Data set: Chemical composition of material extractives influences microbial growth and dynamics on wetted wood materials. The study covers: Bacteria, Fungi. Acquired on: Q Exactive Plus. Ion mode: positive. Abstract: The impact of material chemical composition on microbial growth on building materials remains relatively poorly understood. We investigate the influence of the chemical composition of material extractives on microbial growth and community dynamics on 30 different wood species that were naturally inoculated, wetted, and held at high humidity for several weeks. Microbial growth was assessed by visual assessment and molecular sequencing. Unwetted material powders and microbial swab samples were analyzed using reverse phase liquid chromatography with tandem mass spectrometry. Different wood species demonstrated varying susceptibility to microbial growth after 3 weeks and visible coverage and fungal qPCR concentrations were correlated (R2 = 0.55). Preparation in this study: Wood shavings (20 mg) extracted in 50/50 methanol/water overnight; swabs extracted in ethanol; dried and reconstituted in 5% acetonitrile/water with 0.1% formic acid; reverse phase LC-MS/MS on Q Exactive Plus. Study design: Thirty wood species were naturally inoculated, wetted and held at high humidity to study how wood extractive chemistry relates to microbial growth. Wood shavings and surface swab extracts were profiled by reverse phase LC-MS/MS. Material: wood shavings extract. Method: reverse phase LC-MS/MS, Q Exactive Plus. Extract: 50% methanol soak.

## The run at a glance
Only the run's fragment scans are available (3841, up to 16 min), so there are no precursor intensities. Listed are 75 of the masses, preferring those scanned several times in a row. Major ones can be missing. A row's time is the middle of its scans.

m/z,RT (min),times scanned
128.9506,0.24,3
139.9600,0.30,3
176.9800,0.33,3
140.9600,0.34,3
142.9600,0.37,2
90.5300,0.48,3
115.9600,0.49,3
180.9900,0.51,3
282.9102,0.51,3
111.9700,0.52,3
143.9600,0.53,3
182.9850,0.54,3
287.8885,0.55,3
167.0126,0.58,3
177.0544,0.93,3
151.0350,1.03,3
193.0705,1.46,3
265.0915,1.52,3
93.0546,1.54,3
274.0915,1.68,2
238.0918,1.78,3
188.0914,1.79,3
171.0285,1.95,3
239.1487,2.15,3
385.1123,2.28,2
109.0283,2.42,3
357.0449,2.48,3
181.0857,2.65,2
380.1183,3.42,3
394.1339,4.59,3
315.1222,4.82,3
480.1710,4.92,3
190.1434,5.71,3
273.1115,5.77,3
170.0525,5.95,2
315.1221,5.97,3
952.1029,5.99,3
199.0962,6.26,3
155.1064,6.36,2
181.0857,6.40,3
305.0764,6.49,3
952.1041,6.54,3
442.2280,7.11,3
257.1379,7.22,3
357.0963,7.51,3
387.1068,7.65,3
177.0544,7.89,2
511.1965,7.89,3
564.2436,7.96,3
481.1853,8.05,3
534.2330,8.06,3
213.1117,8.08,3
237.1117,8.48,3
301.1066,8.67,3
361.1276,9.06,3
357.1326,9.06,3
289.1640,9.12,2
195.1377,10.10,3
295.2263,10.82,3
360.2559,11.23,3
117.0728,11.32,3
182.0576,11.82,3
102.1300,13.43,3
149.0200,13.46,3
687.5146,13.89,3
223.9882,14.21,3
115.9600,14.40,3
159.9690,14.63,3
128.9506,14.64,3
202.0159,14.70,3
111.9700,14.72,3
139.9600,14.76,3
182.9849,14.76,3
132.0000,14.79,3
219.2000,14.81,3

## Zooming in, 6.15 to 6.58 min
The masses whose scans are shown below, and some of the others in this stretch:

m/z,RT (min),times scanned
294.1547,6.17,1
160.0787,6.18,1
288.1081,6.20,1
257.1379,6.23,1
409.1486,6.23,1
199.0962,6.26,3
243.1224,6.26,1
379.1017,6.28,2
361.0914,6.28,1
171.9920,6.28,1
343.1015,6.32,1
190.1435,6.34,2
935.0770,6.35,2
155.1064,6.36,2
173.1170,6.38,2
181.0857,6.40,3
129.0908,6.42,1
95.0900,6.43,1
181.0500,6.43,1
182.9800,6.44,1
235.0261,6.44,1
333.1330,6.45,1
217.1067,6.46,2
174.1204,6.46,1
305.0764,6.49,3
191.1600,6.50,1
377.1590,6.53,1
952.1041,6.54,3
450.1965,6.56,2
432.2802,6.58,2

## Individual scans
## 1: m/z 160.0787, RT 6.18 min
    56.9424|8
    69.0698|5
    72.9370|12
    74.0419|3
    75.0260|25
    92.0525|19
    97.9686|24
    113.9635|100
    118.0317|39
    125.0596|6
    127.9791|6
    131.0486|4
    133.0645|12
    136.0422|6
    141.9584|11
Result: Losses from the precursor: C3H6 to 118.0317. Low-mass fragments fit 69.0698 C5H9+. No confident formula. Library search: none.

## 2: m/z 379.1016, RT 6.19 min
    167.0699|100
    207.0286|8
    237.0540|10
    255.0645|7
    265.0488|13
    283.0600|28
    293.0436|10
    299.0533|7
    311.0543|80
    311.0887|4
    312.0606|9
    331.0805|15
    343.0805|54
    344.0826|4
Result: Likely formula C18H18O9 ([M+H]+, ion C18H19O9+). Estimated probability 0.98.
Annotated peaks: 167.0699 = C9H11O3+; 207.0286 = C10H7O5+; 237.0540 = C15H9O3+; 255.0645 = C15H11O4+; 265.0488 = C16H9O4+; 283.0600 = C16H11O5+; 293.0436 = C17H9O5+; 299.0533 = C16H11O6+; 311.0543 = C17H11O6+; 331.0805 = C17H15O7+; 343.0805 = C18H15O7+

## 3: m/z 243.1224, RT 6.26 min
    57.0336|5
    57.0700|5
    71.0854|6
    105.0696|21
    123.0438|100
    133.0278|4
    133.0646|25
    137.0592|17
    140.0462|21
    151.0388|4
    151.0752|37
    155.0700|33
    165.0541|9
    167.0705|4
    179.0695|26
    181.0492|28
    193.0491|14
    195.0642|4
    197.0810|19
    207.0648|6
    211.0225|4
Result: Composition C12H19O5+; not identified further. Estimated probability 0.90.
Annotated peaks: 57.0336 = C3H5O+; 57.0700 = C4H9+; 71.0854 = C5H11+; 105.0696 = C8H9+; 123.0438 = C7H7O2+; 133.0278 = C8H5O2+; 133.0646 = C9H9O+; 137.0592 = C8H9O2+; 140.0462 = C7H8O3+•; 151.0752 = C9H11O2+; 155.0700 = C8H11O3+; 165.0541 = C9H9O3+; 167.0705 = C9H11O3+; 179.0695 = C10H11O3+; 181.0492 = C9H9O4+; 195.0642 = C10H11O4+; 197.0810 = C10H13O4+

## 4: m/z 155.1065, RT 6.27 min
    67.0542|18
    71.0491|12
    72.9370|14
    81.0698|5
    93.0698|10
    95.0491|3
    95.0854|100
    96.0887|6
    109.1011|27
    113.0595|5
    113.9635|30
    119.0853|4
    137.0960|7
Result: Composition C9H15O2+; not identified further. Estimated probability 1.00.
Annotated peaks: 67.0542 = C5H7+; 71.0491 = C4H7O+; 81.0698 = C6H9+; 93.0698 = C7H9+; 95.0854 = C7H11+; 109.1011 = C8H13+; 113.0595 = C6H9O2+; 137.0960 = C9H13O+

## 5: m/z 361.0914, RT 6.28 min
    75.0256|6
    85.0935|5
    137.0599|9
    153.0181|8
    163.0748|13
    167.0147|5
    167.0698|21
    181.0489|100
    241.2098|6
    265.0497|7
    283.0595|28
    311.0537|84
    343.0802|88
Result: Elutes with scan 2, and the two masses fit one molecule, C18H18O9, as [M+H]+ there and [M+H-H2O]+ here. That would make the ion C18H17O8+.
Annotated peaks: 137.0599 = C8H9O2+; 153.0181 = C7H5O4+; 163.0748 = C10H11O2+; 167.0698 = C9H11O3+; 181.0489 = C9H9O4+; 265.0497 = C16H9O4+; 283.0595 = C16H11O5+; 311.0537 = C17H11O6+; 343.0802 = C18H15O7+

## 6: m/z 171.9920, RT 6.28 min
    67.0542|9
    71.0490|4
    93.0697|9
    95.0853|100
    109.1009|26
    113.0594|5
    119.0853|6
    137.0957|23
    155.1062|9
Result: Reads as inorganic or metal-containing ion. A better scan would help confirm this. Estimated probability 0.77.

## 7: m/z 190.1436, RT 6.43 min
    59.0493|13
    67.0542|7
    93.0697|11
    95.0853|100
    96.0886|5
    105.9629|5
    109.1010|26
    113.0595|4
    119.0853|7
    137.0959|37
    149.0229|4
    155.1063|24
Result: Composition C9H20NO3+; not identified further. Estimated probability 1.00.
Annotated peaks: 59.0493 = C3H7O+; 67.0542 = C5H7+; 93.0697 = C7H9+; 95.0853 = C7H11+; 109.1010 = C8H13+; 119.0853 = C9H11+; 137.0959 = C9H13O+; 155.1063 = C9H15O2+

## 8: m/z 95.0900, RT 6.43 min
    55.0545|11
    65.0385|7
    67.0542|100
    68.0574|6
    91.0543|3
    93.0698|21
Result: No confident formula. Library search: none.

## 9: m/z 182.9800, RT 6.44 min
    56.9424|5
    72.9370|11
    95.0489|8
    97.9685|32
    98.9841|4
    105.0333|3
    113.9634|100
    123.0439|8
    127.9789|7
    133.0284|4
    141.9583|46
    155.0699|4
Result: Reads as inorganic or metal-containing ion. Estimated probability 0.80.

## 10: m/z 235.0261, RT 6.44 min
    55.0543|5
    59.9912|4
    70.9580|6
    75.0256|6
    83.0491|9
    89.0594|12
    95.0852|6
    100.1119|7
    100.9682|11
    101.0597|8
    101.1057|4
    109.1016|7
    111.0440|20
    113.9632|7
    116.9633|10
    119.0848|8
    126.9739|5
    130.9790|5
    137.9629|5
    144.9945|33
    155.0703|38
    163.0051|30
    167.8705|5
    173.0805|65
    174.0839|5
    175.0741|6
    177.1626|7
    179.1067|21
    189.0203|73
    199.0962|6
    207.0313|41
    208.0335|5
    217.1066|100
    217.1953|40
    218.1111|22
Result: Losses from the precursor: CO to 207.0313, CH2O2 to 189.0203, SO3 to 155.0703. Low-mass fragments fit 155.0703 C8H11O3+, 111.0440 C6H7O2+, 101.0597 C5H9O2+, 95.0852 C7H11+, 89.0594 C4H9O2+. No confident formula. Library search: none.

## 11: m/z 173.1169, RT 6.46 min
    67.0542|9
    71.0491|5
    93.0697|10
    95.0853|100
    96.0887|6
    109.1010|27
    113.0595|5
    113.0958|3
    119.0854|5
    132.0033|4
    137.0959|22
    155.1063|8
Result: Level 3: related to the [M+H]+ ion of gabapentin, NCC1(CC(=O)O)CCCCC1, with +O -HN (+0.9840 Da). That gives C9H16O3 ([M+H]+). The formula is firmer than the structure.
Annotated peaks: 67.0542 = C5H7+; 71.0491 = C4H7O+; 93.0697 = C7H9+; 95.0853 = C7H11+; 109.1010 = C8H13+; 113.0958 = C7H13O+; 119.0854 = C9H11+; 137.0959 = C9H13O+; 155.1063 = C9H15O2+

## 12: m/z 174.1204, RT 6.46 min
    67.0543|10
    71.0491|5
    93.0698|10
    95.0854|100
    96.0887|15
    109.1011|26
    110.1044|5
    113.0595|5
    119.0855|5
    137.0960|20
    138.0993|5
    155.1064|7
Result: Likely formula C9H16O3 ([M+H]+, ion C9H17O3+). The selected precursor is its M+1 isotope peak. Estimated probability 0.89.

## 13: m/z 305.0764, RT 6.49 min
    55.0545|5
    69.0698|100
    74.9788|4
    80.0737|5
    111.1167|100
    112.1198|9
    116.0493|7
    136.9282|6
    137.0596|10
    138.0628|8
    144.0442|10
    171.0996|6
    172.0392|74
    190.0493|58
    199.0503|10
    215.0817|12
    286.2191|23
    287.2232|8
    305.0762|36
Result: Tentative composition C14H13N2O6+. This spectrum alone may not be enough to confirm it.

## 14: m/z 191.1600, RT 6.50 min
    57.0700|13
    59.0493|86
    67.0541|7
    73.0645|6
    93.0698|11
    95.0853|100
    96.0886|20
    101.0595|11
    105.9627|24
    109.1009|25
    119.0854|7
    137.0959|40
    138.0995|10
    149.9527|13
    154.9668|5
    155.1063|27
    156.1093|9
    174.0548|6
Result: No confident formula. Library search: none.

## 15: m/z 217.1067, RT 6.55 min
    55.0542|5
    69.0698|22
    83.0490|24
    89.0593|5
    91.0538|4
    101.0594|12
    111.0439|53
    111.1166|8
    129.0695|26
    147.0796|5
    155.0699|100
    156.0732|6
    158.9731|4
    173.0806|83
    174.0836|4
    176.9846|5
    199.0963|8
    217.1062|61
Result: [M+H]+ of C10H16O5; best candidate, uncertain: Lactone G (AA-DEG), O=C1CCCCC(=O)OCCOCCO1. Estimated probability 0.60.
Possible structures for C10H16O5 [M+H]+ (probability): Lactone G (AA-DEG), O=C1CCCCC(=O)OCCOCCO1 (0.60); other (0.40)
Annotated peaks: 55.0542 = C4H7+; 69.0698 = C5H9+; 83.0490 = C5H7O+; 89.0593 = C4H9O2+; 91.0538 = C7H7+; 101.0594 = C5H9O2+; 111.0439 = C6H7O2+; 111.1166 = C8H15+; 155.0699 = C8H11O3+; 173.0806 = C8H13O4+; 199.0963 = C10H15O4+; 217.1062 = C10H17O5+ precursor

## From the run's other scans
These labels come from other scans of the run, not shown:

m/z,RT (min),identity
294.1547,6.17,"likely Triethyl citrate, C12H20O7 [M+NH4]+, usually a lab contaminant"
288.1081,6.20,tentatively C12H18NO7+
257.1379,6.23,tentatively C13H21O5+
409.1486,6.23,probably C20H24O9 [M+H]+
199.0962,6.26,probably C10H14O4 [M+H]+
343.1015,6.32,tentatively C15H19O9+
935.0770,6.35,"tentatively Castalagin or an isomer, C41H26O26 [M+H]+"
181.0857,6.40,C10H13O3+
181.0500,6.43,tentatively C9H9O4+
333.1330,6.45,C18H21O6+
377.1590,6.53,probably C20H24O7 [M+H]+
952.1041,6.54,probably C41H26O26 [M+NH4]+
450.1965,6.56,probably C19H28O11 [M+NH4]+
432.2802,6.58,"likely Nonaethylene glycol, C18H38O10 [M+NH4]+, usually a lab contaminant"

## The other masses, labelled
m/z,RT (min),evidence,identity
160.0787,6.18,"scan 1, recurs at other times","unlabelled (perhaps background, or a peak's tail)"
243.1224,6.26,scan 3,C12H19O5+
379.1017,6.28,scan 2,probably C18H18O9 [M+H]+
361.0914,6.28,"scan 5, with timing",probably [M+H-H2O]+ of the molecule that gives 379.1017 (C18H18O9)
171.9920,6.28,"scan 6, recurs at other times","probably an inorganic or metal-containing ion (perhaps background, or a peak's tail)"
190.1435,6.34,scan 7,C9H20NO3+
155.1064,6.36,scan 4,C9H15O2+
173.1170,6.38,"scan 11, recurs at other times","probably C9H16O3 [M+H]+ (perhaps background, or a peak's tail)"
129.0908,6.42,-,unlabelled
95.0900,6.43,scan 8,unlabelled
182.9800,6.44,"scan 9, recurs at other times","probably an inorganic or metal-containing ion (perhaps background, or a peak's tail)"
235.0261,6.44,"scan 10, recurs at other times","unlabelled (perhaps background, or a peak's tail)"
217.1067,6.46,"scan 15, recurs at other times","tentatively Lactone G (AA-DEG), C10H16O5 [M+H]+, usually a lab contaminant (perhaps background, or a peak's tail)"
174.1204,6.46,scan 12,perhaps an isotope peak of C9H17O3+
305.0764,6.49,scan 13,tentatively C14H13N2O6+
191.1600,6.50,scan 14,unlabelled

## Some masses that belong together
- At 6.28 min, 2 masses probably come from one molecule, C18H18O9: 379.1017 [M+H]+ and 361.0914 [M+H-H2O]+.